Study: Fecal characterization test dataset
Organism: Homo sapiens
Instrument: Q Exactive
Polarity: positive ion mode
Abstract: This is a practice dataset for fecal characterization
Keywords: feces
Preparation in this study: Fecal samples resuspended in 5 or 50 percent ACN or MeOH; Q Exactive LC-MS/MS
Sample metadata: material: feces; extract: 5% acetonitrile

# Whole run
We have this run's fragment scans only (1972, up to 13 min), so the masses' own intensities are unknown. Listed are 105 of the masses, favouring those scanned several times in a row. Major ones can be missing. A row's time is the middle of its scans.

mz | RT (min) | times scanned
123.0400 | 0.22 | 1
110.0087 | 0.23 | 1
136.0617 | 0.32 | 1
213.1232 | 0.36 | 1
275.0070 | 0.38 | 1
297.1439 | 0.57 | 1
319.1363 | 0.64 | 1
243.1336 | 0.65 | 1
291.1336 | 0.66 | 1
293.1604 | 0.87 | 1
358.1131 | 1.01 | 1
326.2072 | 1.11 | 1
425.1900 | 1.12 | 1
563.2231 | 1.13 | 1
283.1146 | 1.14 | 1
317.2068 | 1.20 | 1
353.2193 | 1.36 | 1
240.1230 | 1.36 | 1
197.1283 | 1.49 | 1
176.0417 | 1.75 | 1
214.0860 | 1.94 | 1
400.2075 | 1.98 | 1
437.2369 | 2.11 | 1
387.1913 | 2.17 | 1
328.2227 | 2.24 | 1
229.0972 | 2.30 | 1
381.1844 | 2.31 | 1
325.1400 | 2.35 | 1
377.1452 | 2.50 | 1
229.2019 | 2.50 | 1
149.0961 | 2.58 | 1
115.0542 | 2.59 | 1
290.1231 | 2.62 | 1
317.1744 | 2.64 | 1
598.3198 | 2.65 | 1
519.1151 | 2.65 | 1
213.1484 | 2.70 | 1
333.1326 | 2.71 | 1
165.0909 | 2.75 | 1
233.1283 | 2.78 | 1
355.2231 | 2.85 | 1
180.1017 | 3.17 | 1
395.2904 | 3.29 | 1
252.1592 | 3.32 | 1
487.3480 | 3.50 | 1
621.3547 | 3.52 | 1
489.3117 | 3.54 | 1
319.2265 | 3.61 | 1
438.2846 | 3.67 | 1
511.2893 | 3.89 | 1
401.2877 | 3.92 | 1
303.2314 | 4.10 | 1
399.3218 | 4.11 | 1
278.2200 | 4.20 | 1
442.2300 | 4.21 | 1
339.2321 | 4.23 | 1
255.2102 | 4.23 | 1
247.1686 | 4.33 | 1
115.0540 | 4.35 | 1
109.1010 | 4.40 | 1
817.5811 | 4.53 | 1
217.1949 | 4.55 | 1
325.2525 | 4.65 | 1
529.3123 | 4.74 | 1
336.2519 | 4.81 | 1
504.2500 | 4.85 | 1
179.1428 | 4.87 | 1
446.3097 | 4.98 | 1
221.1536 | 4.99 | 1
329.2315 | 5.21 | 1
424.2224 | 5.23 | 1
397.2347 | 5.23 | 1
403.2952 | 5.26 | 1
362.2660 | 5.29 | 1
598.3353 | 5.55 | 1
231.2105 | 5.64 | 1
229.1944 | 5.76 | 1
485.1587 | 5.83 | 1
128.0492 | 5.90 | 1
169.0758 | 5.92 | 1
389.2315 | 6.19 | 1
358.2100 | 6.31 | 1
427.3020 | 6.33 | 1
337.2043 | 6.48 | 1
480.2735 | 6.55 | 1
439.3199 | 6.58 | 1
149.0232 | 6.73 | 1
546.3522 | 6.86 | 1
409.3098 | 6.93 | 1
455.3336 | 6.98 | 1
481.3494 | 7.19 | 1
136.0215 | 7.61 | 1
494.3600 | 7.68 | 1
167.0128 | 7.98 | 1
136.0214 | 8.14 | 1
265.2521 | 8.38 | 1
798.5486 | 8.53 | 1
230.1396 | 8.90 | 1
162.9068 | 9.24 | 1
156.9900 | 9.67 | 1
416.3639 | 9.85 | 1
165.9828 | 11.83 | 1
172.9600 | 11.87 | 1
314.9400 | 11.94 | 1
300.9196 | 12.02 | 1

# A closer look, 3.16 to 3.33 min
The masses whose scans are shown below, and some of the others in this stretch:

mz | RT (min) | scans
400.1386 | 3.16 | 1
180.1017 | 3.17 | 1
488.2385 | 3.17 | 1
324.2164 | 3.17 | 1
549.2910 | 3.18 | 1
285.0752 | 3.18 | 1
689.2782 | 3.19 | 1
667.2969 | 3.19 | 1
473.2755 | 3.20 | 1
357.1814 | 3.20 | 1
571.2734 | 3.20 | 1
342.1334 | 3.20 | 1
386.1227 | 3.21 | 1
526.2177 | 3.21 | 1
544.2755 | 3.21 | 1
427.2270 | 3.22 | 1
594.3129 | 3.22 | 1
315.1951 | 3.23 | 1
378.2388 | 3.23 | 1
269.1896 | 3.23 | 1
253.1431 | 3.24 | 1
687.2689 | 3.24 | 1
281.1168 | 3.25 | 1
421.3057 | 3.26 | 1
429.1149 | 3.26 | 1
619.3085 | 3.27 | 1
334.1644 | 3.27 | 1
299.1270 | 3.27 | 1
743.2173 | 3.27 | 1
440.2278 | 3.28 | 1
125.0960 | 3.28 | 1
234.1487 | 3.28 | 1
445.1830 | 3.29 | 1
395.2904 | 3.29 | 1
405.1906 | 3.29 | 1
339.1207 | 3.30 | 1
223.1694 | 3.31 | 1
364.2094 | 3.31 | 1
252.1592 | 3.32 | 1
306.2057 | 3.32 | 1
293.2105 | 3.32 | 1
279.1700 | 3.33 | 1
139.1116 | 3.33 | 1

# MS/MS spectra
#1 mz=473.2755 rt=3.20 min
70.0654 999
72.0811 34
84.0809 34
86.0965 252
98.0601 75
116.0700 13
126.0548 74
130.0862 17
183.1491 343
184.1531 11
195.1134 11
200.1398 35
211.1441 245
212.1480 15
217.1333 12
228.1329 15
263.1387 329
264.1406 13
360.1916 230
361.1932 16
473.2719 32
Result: Likely formula C25H36N4O5 ([M+H]+, ion C25H37N4O5+). (p = 0.99). Class: Polypeptides.
Fragment ions: 70.0654 = C4H8N+; 86.0965 = C5H12N+; 98.0601 = C5H8NO+; 126.0548 = C6H8NO2+; 183.1491 = C10H19N2O+; 211.1441 = C11H19N2O2+; 263.1387 = C14H19N2O3+; 360.1916 = C19H26N3O4+; 473.2719 = C25H37N4O5+ (precursor)
Structure candidates for C25H36N4O5 [M+H]+, most likely first: CCC(C)C(N)C(=O)N1CCCC1C(=O)N1CCCC1C(=O)NC(Cc1ccccc1)C(=O)O (in silico), p=12%; CC(C)CC(N)C(=O)N1CCCC1C(=O)N1CCCC1C(=O)NC(Cc1ccccc1)C(=O)O (in silico), p=6%; other, p=82%

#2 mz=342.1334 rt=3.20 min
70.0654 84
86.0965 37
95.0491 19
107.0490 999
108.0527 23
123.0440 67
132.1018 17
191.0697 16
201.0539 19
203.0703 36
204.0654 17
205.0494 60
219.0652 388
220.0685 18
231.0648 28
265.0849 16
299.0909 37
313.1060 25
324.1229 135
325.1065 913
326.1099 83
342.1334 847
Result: The ion is C19H20NO5+. (p = 0.93).
Fragment ions: 70.0654 = C4H8N+; 107.0490 = C7H7O+; 123.0440 = C7H7O2+; 205.0494 = C11H9O4+; 219.0652 = C12H11O4+; 324.1229 = C19H18NO4+ (H2O lost); 325.1065 = C19H17O5+ (NH3 lost); 342.1334 = C19H20NO5+ (precursor)

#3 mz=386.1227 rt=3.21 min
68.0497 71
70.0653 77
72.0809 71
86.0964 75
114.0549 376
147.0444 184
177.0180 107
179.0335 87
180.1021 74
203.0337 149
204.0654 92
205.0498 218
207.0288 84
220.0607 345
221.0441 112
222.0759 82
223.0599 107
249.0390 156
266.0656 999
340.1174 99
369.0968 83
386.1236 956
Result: The ion is C20H20NO7+. (p = 0.99). Class: Flavonoids.
Fragment ions: 68.0497 = C4H6N+; 70.0653 = C4H8N+; 72.0809 = C4H10N+; 86.0964 = C5H12N+; 114.0549 = C5H8NO2+; 147.0444 = C9H7O2+; 177.0180 = C9H5O4+; 179.0335 = C9H7O4+; 180.1021 = C10H14NO2+; 203.0337 = C11H7O4+; 204.0654 = C11H10NO3+; 205.0498 = C11H9O4+; 207.0288 = C10H7O5+; 220.0607 = C11H10NO4+; 221.0441 = C11H9O5+; 222.0759 = C11H12NO4+; 223.0599 = C11H11O5+; 249.0390 = C12H9O6+; 266.0656 = C12H12NO6+; 340.1174 = C19H18NO5+ (CH2O2 lost); 369.0968 = C20H17O7+ (NH3 lost); 386.1236 = C20H20NO7+ (precursor)

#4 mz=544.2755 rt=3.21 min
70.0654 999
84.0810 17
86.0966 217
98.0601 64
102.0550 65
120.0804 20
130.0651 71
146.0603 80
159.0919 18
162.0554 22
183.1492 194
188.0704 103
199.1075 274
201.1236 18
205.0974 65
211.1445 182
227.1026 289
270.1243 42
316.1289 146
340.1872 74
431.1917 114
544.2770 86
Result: Likely formula C27H37N5O7 ([M+H]+, ion C27H38N5O7+). (p = 1.00).
Fragment ions: 70.0654 = C4H8N+; 86.0966 = C5H12N+; 98.0601 = C5H8NO+; 102.0550 = C4H8NO2+; 130.0651 = C9H8N+; 146.0603 = C9H8NO+; 183.1492 = C10H19N2O+; 188.0704 = C11H10NO2+; 199.1075 = C9H15N2O3+; 205.0974 = C11H13N2O2+; 211.1445 = C11H19N2O2+; 227.1026 = C10H15N2O4+; 270.1243 = C15H16N3O2+; 316.1289 = C16H18N3O4+; 340.1872 = C16H26N3O5+; 431.1917 = C21H27N4O6+; 544.2770 = C27H38N5O7+ (precursor)
Structure candidates for C27H37N5O7 [M+H]+, most likely first: CC(C)CC(N)C(=O)N1CCCC1C(=O)NC(CCC(=O)O)C(=O)NC(Cc1c[nH]c2ccccc12)C(=O)O (in silico), p=9%; CCC(C)C(N)C(=O)N1CCCC1C(=O)NC(CCC(=O)O)C(=O)NC(Cc1c[nH]c2ccccc12)C(=O)O (in silico), p=6%; other, p=85%

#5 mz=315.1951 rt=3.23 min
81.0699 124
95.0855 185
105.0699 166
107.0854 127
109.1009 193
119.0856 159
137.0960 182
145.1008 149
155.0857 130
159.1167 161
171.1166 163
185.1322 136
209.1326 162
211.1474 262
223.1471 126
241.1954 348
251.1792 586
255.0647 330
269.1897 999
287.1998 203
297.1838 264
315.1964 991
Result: The ion is C20H27O3+. (p = 1.00).
Fragment ions: 81.0699 = C6H9+; 95.0855 = C7H11+; 105.0699 = C8H9+; 107.0854 = C8H11+; 109.1009 = C8H13+; 119.0856 = C9H11+; 137.0960 = C9H13O+; 145.1008 = C11H13+; 155.0857 = C12H11+; 159.1167 = C12H15+; 171.1166 = C13H15+; 185.1322 = C14H17+; 209.1326 = C16H17+; 211.1474 = C16H19+; 223.1471 = C17H19+ (C3H8O3 lost); 241.1954 = C18H25+ (C2H2O3 lost); 251.1792 = C19H23+ (CH2O2 + H2O lost); 269.1897 = C19H25O+ (CH2O2 lost); 287.1998 = C19H27O2+ (CO lost); 297.1838 = C20H25O2+ (H2O lost); 315.1964 = C20H27O3+ (precursor)

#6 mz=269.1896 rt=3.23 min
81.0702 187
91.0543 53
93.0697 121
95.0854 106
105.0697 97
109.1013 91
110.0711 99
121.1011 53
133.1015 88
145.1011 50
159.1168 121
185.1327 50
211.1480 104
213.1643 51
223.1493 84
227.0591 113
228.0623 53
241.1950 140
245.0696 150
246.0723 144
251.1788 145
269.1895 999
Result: The ion is C19H25O+. (p = 0.97).
Fragment ions: 81.0702 = C6H9+; 91.0543 = C7H7+; 93.0697 = C7H9+; 95.0854 = C7H11+; 105.0697 = C8H9+; 109.1013 = C8H13+; 121.1011 = C9H13+; 133.1015 = C10H13+; 145.1011 = C11H13+; 159.1168 = C12H15+; 185.1327 = C14H17+ (C5H8O lost); 211.1480 = C16H19+ (C3H6O lost); 213.1643 = C16H21+ (C3H4O lost); 241.1950 = C18H25+ (CO lost); 251.1788 = C19H23+ (H2O lost); 269.1895 = C19H25O+ (precursor)

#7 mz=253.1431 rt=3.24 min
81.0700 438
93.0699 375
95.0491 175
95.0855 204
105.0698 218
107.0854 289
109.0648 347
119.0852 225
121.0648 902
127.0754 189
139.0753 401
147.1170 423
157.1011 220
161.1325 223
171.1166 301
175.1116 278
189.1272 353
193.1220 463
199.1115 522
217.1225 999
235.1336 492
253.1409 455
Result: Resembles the [M+H]+ spectrum of Burrodin (C=C1C(=O)OC2CC(C)C3C(O)CC(=O)C3(C)CC12, m/z 265.1434); the precursor differs by -C. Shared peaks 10, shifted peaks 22. So [M+H]+ of C14H20O4. The formula is firmer than the structure.
Fragment ions: 81.0700 = C6H9+; 93.0699 = C7H9+; 95.0491 = C6H7O+; 95.0855 = C7H11+; 105.0698 = C8H9+; 107.0854 = C8H11+; 109.0648 = C7H9O+; 119.0852 = C9H11+; 121.0648 = C8H9O+; 147.1170 = C11H15+; 157.1011 = C12H13+; 161.1325 = C12H17+ (C2H4O4 lost); 171.1166 = C13H15+; 175.1116 = C12H15O+ (C2H6O3 lost); 189.1272 = C13H17O+ (CH2O2 + H2O lost); 193.1220 = C12H17O2+ (C2H4O2 lost); 199.1115 = C14H15O+ (3 H2O lost); 217.1225 = C14H17O2+ (2 H2O lost); 235.1336 = C14H19O3+ (H2O lost); 253.1409 = C14H21O4+ (precursor)

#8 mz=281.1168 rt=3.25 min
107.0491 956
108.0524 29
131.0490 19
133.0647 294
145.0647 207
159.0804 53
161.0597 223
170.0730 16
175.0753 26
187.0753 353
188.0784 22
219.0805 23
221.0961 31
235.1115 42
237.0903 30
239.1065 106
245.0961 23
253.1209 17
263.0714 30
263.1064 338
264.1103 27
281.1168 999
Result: The ion is C18H17O3+. (p = 1.00).
Fragment ions: 107.0491 = C7H7O+; 133.0647 = C9H9O+; 145.0647 = C10H9O+; 159.0804 = C11H11O+; 161.0597 = C10H9O2+; 187.0753 = C12H11O2+ (C6H6O lost); 235.1115 = C17H15O+ (CH2O2 lost); 239.1065 = C16H15O2+ (C2H2O lost); 263.1064 = C18H15O2+ (H2O lost); 281.1168 = C18H17O3+ (precursor)

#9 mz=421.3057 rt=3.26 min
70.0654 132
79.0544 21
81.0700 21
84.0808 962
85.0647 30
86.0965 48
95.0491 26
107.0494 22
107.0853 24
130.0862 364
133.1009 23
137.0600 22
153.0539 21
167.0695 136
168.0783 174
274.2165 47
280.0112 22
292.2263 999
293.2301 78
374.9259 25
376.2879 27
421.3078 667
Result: Tentative composition C24H41N2O4+. A better scan would help confirm this. (p = 0.72).
Fragment ions: 70.0654 = C4H8N+; 84.0808 = C5H10N+; 86.0965 = C5H12N+; 130.0862 = C6H12NO2+; 167.0695 = C9H11O3+; 168.0783 = C9H12O3+•; 274.2165 = C18H28NO+; 292.2263 = C18H30NO2+; 421.3078 = C24H41N2O4+ (precursor)

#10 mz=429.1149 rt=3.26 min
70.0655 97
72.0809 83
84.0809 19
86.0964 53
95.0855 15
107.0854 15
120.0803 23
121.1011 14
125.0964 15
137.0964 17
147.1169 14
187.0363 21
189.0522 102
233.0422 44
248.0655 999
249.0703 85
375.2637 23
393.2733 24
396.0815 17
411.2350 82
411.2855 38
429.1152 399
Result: Low-mass fragments fit 86.0964 C5H12N+, 72.0809 C4H10N+, 70.0655 C4H8N+. No formula scored well. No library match.

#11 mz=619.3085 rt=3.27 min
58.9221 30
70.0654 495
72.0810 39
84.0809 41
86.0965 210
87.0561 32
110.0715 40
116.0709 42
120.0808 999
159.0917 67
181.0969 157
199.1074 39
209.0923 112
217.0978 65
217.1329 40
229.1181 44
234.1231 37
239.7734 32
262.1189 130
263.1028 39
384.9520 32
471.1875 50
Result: Likely formula C29H42N6O9 ([M+H]+, ion C29H43N6O9+). (p = 0.90).
Fragment ions: 70.0654 = C4H8N+; 84.0809 = C5H10N+; 86.0965 = C5H12N+; 116.0709 = C5H10NO2+; 120.0808 = C8H10N+; 159.0917 = C10H11N2+; 181.0969 = C9H13N2O2+; 209.0923 = C10H13N2O3+; 217.0978 = C12H13N2O2+; 217.1329 = C13H17N2O+; 229.1181 = C10H17N2O4+; 262.1189 = C13H16N3O3+; 471.1875 = C23H27N4O7+

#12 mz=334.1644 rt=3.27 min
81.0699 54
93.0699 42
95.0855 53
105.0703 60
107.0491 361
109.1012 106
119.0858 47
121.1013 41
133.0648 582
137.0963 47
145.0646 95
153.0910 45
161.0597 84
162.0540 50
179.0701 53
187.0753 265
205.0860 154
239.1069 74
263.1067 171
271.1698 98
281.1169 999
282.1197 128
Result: Likely formula C18H20O5 ([M+NH4]+, ion C18H24NO5+). (p = 0.96).
Fragment ions: 81.0699 = C6H9+; 93.0699 = C7H9+; 95.0855 = C7H11+; 105.0703 = C8H9+; 107.0491 = C7H7O+; 109.1012 = C8H13+; 119.0858 = C9H11+; 121.1013 = C9H13+; 133.0648 = C9H9O+; 137.0963 = C9H13O+; 145.0646 = C10H9O+; 153.0910 = C9H13O2+; 161.0597 = C10H9O2+; 162.0540 = C9H8NO2+; 179.0701 = C10H11O3+; 187.0753 = C12H11O2+; 205.0860 = C12H13O3+; 239.1069 = C16H15O2+; 263.1067 = C18H15O2+; 281.1169 = C18H17O3+ (2 H2O + NH3 lost)

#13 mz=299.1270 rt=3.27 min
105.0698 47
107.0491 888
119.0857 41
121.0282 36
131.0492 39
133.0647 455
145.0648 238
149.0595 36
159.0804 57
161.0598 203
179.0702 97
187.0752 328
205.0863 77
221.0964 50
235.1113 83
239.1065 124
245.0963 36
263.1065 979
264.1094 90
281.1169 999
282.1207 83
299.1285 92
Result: Comes out with scan 12, and together they fit one molecule, C18H20O5, as [M+NH4]+ there and [M+H-H2O]+ here. Going by this scan only: Level 2: Enterolactone | C18H18O4 | [M+H]+ | c1(O)cccc(CC2C(=O)OCC2Cc2cccc(O)c2)c1.
Fragment ions: 107.0491 = C7H7O+; 133.0647 = C9H9O+; 145.0648 = C10H9O+; 149.0595 = C9H9O2+; 159.0804 = C11H11O+; 161.0598 = C10H9O2+; 179.0702 = C10H11O3+; 187.0752 = C12H11O2+; 205.0863 = C12H13O3+ (C6H6O lost); 235.1113 = C17H15O+ (CH2O2 + H2O lost); 239.1065 = C16H15O2+ (C2H4O2 lost); 263.1065 = C18H15O2+ (2 H2O lost); 281.1169 = C18H17O3+ (H2O lost); 299.1285 = C18H19O4+ (precursor)

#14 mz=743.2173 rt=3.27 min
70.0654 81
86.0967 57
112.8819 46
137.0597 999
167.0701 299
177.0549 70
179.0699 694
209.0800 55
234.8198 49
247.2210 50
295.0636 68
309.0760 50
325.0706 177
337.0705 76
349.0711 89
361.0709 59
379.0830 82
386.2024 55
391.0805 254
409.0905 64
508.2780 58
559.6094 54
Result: Likely formula C36H38O17 ([M+H]+, ion C36H39O17+). (p = 0.96).
Fragment ions: 137.0597 = C8H9O2+; 167.0701 = C9H11O3+; 177.0549 = C10H9O3+; 179.0699 = C10H11O3+; 209.0800 = C11H13O4+; 309.0760 = C18H13O5+; 325.0706 = C18H13O6+; 337.0705 = C19H13O6+; 349.0711 = C20H13O6+; 361.0709 = C21H13O6+; 391.0805 = C22H15O7+; 409.0905 = C22H17O8+
Structure candidates for C36H38O17 [M+H]+, most likely first: COc1cc(CCC(=O)OC2C(c3c(O)c(C4OC(CO)C(O)C(O)C4O)c(O)c4c(=O)cc(-c5ccc(O)cc5)oc34)OCC(O)C2O)ccc1O (in silico), p=8%; COc1cc(CCC(=O)OC2C(c3c(O)c(C4OC(CO)C(O)C(O)C4O)c4oc(-c5ccc(O)cc5)cc(=O)c4c3O)OCC(O)C2O)ccc1O (in silico), p=5%; other, p=87%

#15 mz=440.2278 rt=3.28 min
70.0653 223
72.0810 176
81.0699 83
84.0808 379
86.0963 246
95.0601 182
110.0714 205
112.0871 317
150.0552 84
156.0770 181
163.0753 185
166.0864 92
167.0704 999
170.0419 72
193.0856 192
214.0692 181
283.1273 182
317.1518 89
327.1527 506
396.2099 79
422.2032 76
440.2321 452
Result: Tentative composition C22H34NO8+. (p = 0.58).
Fragment ions: 81.0699 = C6H9+; 150.0552 = C8H8NO2+; 163.0753 = C10H11O2+; 166.0864 = C9H12NO2+; 167.0704 = C9H11O3+; 193.0856 = C11H13O3+; 440.2321 = C22H34NO8+ (precursor)

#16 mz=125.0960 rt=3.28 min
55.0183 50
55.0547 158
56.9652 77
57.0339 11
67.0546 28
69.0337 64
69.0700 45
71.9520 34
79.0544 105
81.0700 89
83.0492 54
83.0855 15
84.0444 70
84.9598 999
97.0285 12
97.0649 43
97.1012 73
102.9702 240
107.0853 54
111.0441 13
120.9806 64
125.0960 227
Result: Likely formula C8H12O ([M+H]+, ion C8H13O+). Much of the strong signal is not assigned to this ion.

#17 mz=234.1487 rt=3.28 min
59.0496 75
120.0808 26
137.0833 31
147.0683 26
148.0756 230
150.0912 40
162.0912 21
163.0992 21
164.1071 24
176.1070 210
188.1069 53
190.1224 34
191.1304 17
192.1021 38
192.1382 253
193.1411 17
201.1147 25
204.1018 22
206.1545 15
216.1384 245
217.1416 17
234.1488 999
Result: The ion is C14H20NO2+. (p = 0.97).
Fragment ions: 59.0496 = C3H7O+; 120.0808 = C8H10N+; 137.0833 = C8H11NO+•; 147.0683 = C9H9NO+•; 148.0756 = C9H10NO+ (C5H10O lost); 150.0912 = C9H12NO+ (C5H8O lost); 162.0912 = C10H12NO+ (C4H8O lost); 164.1071 = C10H14NO+ (C4H6O lost); 176.1070 = C11H14NO+ (C3H6O lost); 188.1069 = C12H14NO+ (C2H6O lost); 190.1224 = C12H16NO+ (C2H4O lost); 192.1021 = C11H14NO2+ (C3H6 lost); 192.1382 = C12H18NO+ (C2H2O lost); 204.1018 = C12H14NO2+ (C2H6 lost); 206.1545 = C13H20NO+ (CO lost); 216.1384 = C14H18NO+ (H2O lost); 234.1488 = C14H20NO2+ (precursor)

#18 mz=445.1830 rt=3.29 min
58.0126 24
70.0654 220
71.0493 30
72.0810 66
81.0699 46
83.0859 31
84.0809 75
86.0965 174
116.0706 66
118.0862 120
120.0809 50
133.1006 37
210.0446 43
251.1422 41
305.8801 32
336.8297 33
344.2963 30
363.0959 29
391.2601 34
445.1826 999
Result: Low-mass fragments fit 133.1006 C10H13+, 120.0809 C8H10N+, 118.0862 C5H12NO2+, 116.0706 C5H10NO2+, 86.0965 C5H12N+, 84.0809 C5H10N+, 83.0859 C6H11+, 81.0699 C6H9+, 72.0810 C4H10N+, 71.0493 C4H7O+, 70.0654 C4H8N+. No formula scored well. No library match.

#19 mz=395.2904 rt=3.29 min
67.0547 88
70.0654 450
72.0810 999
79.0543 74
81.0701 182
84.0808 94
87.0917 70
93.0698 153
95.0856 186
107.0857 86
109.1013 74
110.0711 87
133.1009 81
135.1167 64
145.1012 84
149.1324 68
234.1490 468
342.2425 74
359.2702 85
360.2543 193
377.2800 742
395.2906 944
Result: Likely formula C22H38N2O4 ([M+H]+, ion C22H39N2O4+). (p = 0.90).
Fragment ions: 67.0547 = C5H7+; 70.0654 = C4H8N+; 72.0810 = C4H10N+; 79.0543 = C6H7+; 81.0701 = C6H9+; 84.0808 = C5H10N+; 87.0917 = C4H11N2+; 93.0698 = C7H9+; 95.0856 = C7H11+; 107.0857 = C8H11+; 109.1013 = C8H13+; 133.1009 = C10H13+; 135.1167 = C10H15+; 145.1012 = C11H13+; 149.1324 = C11H17+; 234.1490 = C14H20NO2+; 342.2425 = C22H32NO2+ (2 H2O + NH3 lost); 359.2702 = C22H35N2O2+ (2 H2O lost); 360.2543 = C22H34NO3+ (H2O + NH3 lost); 377.2800 = C22H37N2O3+ (H2O lost); 395.2906 = C22H39N2O4+ (precursor)

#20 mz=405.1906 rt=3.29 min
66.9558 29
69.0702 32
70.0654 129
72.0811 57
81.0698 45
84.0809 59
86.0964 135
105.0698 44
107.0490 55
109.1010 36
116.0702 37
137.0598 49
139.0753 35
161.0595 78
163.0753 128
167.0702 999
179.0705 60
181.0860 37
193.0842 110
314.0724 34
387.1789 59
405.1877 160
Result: Low-mass fragments fit 107.0490 C7H7O+, 86.0964 C5H12N+, 84.0809 C5H10N+, 72.0811 C4H10N+, 70.0654 C4H8N+. Candidate ion formulas, none certain: C23H25N4O3+, score 0.10. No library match.

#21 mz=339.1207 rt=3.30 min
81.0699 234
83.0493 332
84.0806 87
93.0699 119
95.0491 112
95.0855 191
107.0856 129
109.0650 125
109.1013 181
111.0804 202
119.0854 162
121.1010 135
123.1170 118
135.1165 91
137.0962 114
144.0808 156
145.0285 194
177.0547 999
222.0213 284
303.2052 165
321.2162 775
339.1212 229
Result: Elutes with scan 12, and the two masses fit one molecule, C18H20O5, as [M+NH4]+ there and [M+Na]+ here. Without that clue: Low-mass fragments fit 144.0808 C10H10N+, 137.0962 C9H13O+, 135.1165 C10H15+, 123.1170 C9H15+, 121.1010 C9H13+, 119.0854 C9H11+, 111.0804 C7H11O+, 109.1013 C8H13+, 109.0650 C7H9O+, 107.0856 C8H11+, 95.0855 C7H11+, 95.0491 C6H7O+, 93.0699 C7H9+, 84.0806 C5H10N+, 83.0493 C5H7O+, 81.0699 C6H9+. No formula scored well. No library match.

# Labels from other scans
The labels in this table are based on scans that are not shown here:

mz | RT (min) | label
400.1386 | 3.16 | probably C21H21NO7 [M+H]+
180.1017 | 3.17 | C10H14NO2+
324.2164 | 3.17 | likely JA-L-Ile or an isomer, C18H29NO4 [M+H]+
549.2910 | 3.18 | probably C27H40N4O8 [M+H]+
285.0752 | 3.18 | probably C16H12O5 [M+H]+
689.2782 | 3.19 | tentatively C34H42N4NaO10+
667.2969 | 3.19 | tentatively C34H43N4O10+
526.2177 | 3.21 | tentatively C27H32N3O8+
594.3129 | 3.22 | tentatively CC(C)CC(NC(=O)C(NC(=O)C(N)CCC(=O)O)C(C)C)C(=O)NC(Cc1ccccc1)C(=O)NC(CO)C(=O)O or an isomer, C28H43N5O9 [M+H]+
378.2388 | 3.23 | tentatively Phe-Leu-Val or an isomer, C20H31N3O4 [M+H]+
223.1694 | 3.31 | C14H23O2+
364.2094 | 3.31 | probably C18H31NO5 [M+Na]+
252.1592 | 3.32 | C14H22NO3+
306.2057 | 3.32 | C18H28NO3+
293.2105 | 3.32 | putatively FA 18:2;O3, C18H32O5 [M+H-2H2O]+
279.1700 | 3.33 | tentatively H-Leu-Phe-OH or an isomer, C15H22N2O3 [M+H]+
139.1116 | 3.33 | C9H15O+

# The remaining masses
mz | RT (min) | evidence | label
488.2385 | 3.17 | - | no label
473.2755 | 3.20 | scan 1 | probably C25H36N4O5 [M+H]+
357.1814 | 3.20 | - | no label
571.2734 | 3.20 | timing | probably [M+Na]+ of the molecule that gives 549.2910 (C27H40N4O8)
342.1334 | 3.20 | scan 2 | C19H20NO5+
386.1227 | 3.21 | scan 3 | C20H20NO7+
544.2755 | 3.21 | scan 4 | probably C27H37N5O7 [M+H]+
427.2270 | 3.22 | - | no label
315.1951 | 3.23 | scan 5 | C20H27O3+
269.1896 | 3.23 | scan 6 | C19H25O+
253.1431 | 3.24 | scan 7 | probably C14H20O4 [M+H]+
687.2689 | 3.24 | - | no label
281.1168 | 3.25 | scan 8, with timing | probably [M+H-H2O]+ of the molecule that gives 299.1270 (putatively Enterolactone)
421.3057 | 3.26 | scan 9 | tentatively C24H41N2O4+
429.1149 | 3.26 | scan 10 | no label
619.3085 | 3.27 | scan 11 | probably C29H42N6O9 [M+H]+
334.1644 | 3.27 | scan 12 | probably C18H20O5 [M+NH4]+
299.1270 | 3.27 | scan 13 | putatively Enterolactone, C18H18O4 [M+H]+
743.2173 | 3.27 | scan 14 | probably C36H38O17 [M+H]+
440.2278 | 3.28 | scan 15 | tentatively C22H34NO8+
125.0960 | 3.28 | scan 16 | probably C8H12O [M+H]+ (the spectrum may be mixed)
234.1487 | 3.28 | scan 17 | C14H20NO2+
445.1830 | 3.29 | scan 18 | no label
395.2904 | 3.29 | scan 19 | probably C22H38N2O4 [M+H]+
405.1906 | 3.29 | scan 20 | no label
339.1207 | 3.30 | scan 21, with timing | probably [M+Na]+ of the molecule that gives 334.1644 (C18H20O5)

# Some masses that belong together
- At 3.18 min, 2 masses probably come from one molecule, C27H40N4O8: 549.2910 [M+H]+ and 571.2734 [M+Na]+.
- At 3.27 min, 2 masses probably come from one molecule, C18H20O5: 334.1644 [M+NH4]+ and 339.1207 [M+Na]+.
- At 3.27 min, 2 masses probably come from one molecule, putatively Enterolactone (C18H18O4): 299.1270 [M+H]+ and 281.1168 [M+H-H2O]+.